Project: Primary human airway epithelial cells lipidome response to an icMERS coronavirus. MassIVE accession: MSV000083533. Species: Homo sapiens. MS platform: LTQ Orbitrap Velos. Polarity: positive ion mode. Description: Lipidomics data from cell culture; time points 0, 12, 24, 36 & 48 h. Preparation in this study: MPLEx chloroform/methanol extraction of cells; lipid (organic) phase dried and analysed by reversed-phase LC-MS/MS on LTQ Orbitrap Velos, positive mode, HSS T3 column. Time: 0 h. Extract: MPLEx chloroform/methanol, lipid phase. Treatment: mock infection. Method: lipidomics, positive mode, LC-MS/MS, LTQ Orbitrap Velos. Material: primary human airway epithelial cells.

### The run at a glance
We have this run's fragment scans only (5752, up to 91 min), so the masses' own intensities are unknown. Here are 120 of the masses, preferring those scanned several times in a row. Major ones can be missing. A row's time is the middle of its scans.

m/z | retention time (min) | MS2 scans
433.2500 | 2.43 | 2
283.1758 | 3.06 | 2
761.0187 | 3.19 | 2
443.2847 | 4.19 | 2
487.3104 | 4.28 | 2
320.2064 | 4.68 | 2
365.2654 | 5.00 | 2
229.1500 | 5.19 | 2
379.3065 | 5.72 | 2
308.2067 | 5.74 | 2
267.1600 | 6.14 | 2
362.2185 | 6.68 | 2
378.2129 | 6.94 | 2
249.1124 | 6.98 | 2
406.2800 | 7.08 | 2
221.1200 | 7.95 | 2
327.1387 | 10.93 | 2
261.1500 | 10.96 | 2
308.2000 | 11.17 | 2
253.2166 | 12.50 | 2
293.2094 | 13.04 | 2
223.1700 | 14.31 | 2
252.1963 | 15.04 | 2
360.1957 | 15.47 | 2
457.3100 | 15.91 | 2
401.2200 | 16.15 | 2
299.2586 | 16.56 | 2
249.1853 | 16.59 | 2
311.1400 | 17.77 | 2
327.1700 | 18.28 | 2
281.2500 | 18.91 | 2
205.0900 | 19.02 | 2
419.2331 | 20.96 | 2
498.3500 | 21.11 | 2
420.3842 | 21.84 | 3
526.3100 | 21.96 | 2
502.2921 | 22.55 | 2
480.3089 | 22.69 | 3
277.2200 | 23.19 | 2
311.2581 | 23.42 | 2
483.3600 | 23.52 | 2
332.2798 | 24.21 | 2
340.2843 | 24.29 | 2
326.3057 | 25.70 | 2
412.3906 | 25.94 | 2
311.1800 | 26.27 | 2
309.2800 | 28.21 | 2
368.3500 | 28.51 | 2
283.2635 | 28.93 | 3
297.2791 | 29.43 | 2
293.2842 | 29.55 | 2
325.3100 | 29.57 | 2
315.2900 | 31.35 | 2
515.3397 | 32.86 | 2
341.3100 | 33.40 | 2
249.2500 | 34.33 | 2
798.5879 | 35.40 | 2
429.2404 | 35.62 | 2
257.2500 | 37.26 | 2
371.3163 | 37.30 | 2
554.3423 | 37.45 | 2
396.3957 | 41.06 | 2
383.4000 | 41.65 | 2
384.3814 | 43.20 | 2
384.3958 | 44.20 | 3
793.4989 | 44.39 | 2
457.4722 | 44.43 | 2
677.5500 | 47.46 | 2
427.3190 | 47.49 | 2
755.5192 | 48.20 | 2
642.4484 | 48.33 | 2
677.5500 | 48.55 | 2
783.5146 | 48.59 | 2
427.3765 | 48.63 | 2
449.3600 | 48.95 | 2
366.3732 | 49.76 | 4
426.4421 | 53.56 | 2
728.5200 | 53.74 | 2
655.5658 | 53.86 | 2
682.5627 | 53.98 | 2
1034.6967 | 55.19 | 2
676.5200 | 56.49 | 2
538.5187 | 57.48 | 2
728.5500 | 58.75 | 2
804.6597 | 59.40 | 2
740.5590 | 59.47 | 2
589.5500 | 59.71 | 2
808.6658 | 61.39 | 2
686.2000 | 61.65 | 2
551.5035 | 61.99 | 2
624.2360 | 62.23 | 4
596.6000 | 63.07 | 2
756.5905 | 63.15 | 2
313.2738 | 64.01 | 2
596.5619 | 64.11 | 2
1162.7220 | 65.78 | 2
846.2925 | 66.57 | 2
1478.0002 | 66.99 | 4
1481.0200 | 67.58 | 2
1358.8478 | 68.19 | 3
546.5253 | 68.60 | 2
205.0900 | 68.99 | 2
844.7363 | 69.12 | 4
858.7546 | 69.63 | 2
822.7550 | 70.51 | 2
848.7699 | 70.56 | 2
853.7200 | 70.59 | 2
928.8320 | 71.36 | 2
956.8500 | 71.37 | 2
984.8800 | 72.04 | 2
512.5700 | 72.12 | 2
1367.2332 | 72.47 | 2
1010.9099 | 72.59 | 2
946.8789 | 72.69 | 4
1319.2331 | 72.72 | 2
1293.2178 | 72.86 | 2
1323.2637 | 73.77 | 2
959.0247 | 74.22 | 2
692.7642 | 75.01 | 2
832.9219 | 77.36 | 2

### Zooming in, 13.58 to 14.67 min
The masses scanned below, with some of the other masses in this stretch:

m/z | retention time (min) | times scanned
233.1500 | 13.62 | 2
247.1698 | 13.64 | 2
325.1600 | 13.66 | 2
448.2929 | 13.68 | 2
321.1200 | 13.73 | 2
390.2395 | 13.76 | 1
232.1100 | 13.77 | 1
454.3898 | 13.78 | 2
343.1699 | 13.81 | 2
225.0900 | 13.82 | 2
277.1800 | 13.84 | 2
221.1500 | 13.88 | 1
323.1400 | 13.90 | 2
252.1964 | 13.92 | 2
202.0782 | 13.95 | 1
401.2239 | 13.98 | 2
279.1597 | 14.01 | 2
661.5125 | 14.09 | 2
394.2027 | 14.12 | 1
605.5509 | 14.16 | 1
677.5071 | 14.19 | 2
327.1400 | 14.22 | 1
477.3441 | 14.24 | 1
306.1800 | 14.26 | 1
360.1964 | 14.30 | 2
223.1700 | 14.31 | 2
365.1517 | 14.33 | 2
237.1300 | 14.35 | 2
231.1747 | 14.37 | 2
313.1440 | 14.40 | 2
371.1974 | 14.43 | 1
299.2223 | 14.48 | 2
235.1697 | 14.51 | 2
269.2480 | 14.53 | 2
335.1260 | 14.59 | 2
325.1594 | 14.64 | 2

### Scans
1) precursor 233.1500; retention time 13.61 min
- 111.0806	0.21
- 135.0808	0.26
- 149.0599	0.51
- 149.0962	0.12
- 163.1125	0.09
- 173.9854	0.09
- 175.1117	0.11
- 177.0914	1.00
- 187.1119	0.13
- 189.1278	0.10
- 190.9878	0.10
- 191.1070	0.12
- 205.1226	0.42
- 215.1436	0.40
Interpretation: No annotation.

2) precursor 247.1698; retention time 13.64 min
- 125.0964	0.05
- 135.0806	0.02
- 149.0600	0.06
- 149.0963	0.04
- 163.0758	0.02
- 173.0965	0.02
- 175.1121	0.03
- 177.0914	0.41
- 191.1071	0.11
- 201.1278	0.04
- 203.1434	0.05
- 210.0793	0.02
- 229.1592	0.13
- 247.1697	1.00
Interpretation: The ion is C16H23O2+.
Fragment ions: 247.1697 = C16H23O2+ precursor; 229.1592 = C16H21O+ loss of H2O; 203.1434 = C14H19O+ loss of C2H4O; 201.1278 = C14H17O+ loss of C2H6O; 191.1071 = C12H15O2+ loss of C4H8; 177.0914 = C11H13O2+ loss of C5H10; 175.1121 = C12H15O+ loss of C4H8O; 173.0965 = C12H13O+ loss of C4H10O; 163.0758 = C10H11O2+ loss of C6H12; 149.0963 = C10H13O+ loss of C6H10O; 149.0600 = C9H9O2+ loss of C7H14; 135.0806 = C9H11O+ loss of C7H12O; 125.0964 = C8H13O+ loss of C8H10O

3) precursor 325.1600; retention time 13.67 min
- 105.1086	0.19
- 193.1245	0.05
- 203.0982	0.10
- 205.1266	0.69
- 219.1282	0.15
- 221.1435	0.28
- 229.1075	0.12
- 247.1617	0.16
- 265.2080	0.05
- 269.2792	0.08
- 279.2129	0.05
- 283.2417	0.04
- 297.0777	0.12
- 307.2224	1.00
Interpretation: The ion is C24H21O+. A better scan would help confirm this. Much of the strong signal is not assigned to this ion.

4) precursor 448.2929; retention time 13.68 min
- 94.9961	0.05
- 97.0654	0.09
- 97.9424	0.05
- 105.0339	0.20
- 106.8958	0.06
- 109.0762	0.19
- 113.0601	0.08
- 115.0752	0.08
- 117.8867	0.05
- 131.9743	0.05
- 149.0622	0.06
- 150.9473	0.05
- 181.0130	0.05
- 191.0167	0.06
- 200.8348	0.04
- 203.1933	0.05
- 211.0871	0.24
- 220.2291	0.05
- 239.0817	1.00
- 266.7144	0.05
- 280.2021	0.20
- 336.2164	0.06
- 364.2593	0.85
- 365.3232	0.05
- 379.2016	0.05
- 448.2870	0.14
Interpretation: Low-mass fragments fit 113.0601 C6H9O2+, 109.0762 C6H9N2+, 97.0654 C6H9O+.

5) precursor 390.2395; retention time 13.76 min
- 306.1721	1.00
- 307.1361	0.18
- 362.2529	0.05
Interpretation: Unassigned.

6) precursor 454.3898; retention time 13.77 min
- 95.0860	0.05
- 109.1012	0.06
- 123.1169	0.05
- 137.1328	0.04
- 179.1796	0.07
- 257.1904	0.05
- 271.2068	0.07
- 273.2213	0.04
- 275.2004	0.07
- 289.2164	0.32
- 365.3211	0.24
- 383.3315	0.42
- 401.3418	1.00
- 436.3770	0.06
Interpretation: Tentative composition C27H52NO4+.
Fragment ions: 436.3770 = C27H50NO3+ loss of H2O; 401.3418 = C27H45O2+ loss of 2 H2O + NH3; 383.3315 = C27H43O+; 365.3211 = C27H41+; 179.1796 = C13H23+; 137.1328 = C10H17+; 123.1169 = C9H15+; 109.1012 = C8H13+; 95.0860 = C7H11+

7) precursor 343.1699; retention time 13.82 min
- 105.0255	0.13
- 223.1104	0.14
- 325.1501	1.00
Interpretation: Tentative composition C24H23O2+. A better scan would help confirm this. Much of the strong signal is not assigned to this ion.

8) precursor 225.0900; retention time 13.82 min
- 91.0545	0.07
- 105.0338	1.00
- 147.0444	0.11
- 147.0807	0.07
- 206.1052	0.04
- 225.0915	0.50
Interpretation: Tentatively Dibenzoylmethane, O=C(CC(=O)c1ccccc1)c1ccccc1 or a related isomer (C15H12O2, [M+H]+).
Fragment ions: 225.0915 = C15H13O2+ precursor; 147.0444 = C9H7O2+ loss of C6H6; 105.0338 = C7H5O+ loss of C8H8O; 91.0545 = C7H7+ loss of C8H6O2
Candidates for C15H12O2 [M+H]+, with the chance of each: 41% Dibenzoylmethane, O=C(CC(=O)c1ccccc1)c1ccccc1; 59% none of these

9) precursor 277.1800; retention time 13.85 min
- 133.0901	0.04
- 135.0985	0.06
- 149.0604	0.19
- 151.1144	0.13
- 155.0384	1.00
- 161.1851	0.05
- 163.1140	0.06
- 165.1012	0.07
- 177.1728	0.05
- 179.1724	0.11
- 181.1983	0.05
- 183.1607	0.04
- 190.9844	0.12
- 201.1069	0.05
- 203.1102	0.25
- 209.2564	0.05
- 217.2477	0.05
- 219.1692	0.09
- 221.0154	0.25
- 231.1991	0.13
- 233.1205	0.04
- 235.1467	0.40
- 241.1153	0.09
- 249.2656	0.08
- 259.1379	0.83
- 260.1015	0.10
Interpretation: The ion is C17H25O3+. A better scan would help confirm this. Much of the strong signal is not assigned to this ion.

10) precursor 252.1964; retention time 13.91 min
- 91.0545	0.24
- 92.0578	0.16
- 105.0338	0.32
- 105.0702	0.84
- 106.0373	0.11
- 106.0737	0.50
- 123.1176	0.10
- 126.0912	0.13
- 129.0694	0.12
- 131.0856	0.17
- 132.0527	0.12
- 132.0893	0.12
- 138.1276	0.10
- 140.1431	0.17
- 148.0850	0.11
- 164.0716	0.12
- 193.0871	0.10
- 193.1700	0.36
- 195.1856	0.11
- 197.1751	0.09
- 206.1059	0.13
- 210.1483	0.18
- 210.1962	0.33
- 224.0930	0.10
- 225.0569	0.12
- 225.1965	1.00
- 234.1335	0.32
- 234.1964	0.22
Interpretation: Tentative composition C15H26NO2+.

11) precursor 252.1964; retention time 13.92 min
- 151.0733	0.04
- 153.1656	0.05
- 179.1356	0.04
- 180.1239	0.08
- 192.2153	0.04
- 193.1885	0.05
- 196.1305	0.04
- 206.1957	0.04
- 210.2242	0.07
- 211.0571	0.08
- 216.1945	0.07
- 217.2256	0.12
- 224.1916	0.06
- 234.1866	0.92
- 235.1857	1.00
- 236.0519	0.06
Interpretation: Tentative composition C15H26NO2+. Much of the strong signal is not assigned to this ion.

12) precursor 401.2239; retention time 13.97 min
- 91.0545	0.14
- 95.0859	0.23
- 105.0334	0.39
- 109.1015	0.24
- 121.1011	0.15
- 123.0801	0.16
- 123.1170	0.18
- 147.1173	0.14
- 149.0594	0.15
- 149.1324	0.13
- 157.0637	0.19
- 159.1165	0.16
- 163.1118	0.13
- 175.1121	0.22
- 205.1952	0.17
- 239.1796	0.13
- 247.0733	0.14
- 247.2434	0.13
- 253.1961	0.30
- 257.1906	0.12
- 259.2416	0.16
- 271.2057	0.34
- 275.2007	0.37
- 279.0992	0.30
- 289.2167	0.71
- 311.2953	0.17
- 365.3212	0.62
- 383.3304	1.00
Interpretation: Low-mass fragments fit 159.1165 C12H15+, 149.1324 C11H17+, 147.1173 C11H15+, 123.1170 C9H15+, 121.1011 C9H13+, 109.1015 C8H13+, 95.0859 C7H11+, 91.0545 C7H7+.

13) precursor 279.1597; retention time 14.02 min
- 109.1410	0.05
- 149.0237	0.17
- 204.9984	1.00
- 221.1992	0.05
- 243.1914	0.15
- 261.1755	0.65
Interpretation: The ion is C16H23O4+. A better scan would help confirm this. Much of the strong signal is not assigned to this ion.

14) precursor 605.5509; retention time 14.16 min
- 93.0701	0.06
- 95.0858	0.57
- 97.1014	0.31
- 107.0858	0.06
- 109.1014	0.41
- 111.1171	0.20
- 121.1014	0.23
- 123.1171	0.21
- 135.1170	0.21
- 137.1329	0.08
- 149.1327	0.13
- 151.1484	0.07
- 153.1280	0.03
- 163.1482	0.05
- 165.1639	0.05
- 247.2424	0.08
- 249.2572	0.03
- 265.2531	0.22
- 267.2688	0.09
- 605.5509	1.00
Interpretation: The ion is C39H73O4+.
Fragment ions: 605.5509 = C39H73O4+ precursor; 267.2688 = C18H35O+; 265.2531 = C18H33O+; 249.2572 = C18H33+; 247.2424 = C18H31+; 165.1639 = C12H21+; 163.1482 = C12H19+; 153.1280 = C10H17O+; 151.1484 = C11H19+; 149.1327 = C11H17+; 137.1329 = C10H17+; 135.1170 = C10H15+; 123.1171 = C9H15+; 121.1014 = C9H13+; 111.1171 = C8H15+; 109.1014 = C8H13+; 107.0858 = C8H11+; 97.1014 = C7H13+; 95.0858 = C7H11+; 93.0701 = C7H9+

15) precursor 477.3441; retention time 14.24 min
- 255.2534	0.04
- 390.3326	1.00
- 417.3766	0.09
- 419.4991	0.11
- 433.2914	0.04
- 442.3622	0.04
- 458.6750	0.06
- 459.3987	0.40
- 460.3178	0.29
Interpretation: Tentative composition C26H45N4O4+.

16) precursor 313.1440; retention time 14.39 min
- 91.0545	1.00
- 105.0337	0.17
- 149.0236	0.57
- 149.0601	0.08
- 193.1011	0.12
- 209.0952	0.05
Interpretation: Ion C19H21O4+, likely [M+H]+ of C19H20O4; structure open. Likely class: Benzene and substituted derivatives.
Fragment ions: 193.1011 = C15H13+ loss of C4H8O4; 149.0601 = C9H9O2+ loss of C10H12O2; 149.0236 = C8H5O3+ loss of C11H16O; 105.0337 = C7H5O+; 91.0545 = C7H7+

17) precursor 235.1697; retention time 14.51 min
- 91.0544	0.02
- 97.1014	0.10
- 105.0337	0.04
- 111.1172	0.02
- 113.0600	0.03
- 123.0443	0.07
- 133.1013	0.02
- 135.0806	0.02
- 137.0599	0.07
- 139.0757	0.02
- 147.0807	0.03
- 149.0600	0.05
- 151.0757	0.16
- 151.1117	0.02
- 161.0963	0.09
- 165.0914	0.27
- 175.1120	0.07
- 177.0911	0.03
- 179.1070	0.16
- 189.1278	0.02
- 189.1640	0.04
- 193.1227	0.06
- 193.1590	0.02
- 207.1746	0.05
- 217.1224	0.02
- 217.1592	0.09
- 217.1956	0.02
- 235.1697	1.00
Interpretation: The ion is C15H23O2+.
Fragment ions: 235.1697 = C15H23O2+ precursor; 217.1592 = C15H21O+ loss of H2O; 207.1746 = C14H23O+ loss of CO; 193.1590 = C13H21O+ loss of C2H2O; 193.1227 = C12H17O2+ loss of C3H6; 189.1640 = C14H21+ loss of CH2O2; 189.1278 = C13H17O+ loss of C2H6O; 179.1070 = C11H15O2+ loss of C4H8; 177.0911 = C11H13O2+ loss of C4H10; 175.1120 = C12H15O+ loss of C3H8O; 165.0914 = C10H13O2+ loss of C5H10; 161.0963 = C11H13O+ loss of C4H10O; 151.1117 = C10H15O+ loss of C5H8O; 151.0757 = C9H11O2+ loss of C6H12; 149.0600 = C9H9O2+ loss of C6H14; 147.0807 = C10H11O+ loss of C5H12O; 139.0757 = C8H11O2+ loss of C7H12; 137.0599 = C8H9O2+ loss of C7H14; 135.0806 = C9H11O+ loss of C6H12O; 133.1013 = C10H13+ loss of C5H10O2; 123.0443 = C7H7O2+ loss of C8H16; 113.0600 = C6H9O2+ loss of C9H14; 111.1172 = C8H15+ loss of C7H8O2; 105.0337 = C7H5O+ loss of C8H18O; 97.1014 = C7H13+ loss of C8H10O2; 91.0544 = C7H7+ loss of C8H16O2

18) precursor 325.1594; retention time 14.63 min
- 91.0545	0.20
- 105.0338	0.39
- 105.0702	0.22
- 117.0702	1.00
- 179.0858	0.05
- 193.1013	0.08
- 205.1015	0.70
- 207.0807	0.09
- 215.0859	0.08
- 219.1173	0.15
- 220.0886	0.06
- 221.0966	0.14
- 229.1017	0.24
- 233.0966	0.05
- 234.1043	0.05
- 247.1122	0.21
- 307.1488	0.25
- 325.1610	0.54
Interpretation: The ion is C24H21O+.
Fragment ions: 325.1610 = C24H21O+ precursor; 307.1488 = C24H19+ loss of H2O; 247.1122 = C18H15O+ loss of C6H6; 233.0966 = C17H13O+ loss of C7H8; 229.1017 = C18H13+ loss of C6H8O; 221.0966 = C16H13O+ loss of C8H8; 219.1173 = C17H15+ loss of C7H6O; 215.0859 = C17H11+ loss of C7H10O; 207.0807 = C15H11O+ loss of C9H10; 205.1015 = C16H13+ loss of C8H8O; 193.1013 = C15H13+ loss of C9H8O; 179.0858 = C14H11+ loss of C10H10O; 117.0702 = C9H9+; 105.0702 = C8H9+; 105.0338 = C7H5O+; 91.0545 = C7H7+

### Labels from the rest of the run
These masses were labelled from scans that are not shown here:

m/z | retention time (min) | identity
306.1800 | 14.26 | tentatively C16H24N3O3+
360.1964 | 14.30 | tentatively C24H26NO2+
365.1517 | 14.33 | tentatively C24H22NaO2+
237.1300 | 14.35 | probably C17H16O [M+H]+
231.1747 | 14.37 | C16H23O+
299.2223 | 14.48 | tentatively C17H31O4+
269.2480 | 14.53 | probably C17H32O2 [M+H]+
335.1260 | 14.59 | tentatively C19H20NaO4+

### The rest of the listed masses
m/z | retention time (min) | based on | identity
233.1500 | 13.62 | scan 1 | not assigned
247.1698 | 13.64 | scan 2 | C16H23O2+
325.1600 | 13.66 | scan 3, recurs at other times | probably C24H21O+ (the spectrum may be mixed) (perhaps background, or a peak's tail)
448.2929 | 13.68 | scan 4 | not assigned
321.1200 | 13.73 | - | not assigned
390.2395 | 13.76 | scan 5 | not assigned
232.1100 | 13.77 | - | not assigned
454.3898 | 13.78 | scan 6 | tentatively C27H52NO4+
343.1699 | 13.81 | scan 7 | tentatively C24H23O2+ (the spectrum may be mixed)
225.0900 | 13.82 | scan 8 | tentatively Dibenzoylmethane or an isomer, C15H12O2 [M+H]+
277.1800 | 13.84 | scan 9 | probably C17H25O3+ (the spectrum may be mixed)
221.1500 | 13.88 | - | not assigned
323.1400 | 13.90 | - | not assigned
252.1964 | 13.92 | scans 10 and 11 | tentatively C15H26NO2+
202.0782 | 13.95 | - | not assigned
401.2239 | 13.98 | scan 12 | not assigned
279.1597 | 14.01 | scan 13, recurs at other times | probably C16H23O4+ (the spectrum may be mixed) (perhaps background, or a peak's tail)
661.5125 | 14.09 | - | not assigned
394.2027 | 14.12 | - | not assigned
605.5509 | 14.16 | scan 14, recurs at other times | C39H73O4+ (perhaps background, or a peak's tail)
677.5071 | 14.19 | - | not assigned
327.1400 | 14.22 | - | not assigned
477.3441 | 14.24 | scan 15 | tentatively C26H45N4O4+
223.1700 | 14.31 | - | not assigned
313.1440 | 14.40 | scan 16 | probably C19H20O4 [M+H]+
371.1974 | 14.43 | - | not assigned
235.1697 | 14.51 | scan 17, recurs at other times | C15H23O2+ (perhaps background, or a peak's tail)
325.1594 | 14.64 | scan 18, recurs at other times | C24H21O+ (perhaps background, or a peak's tail)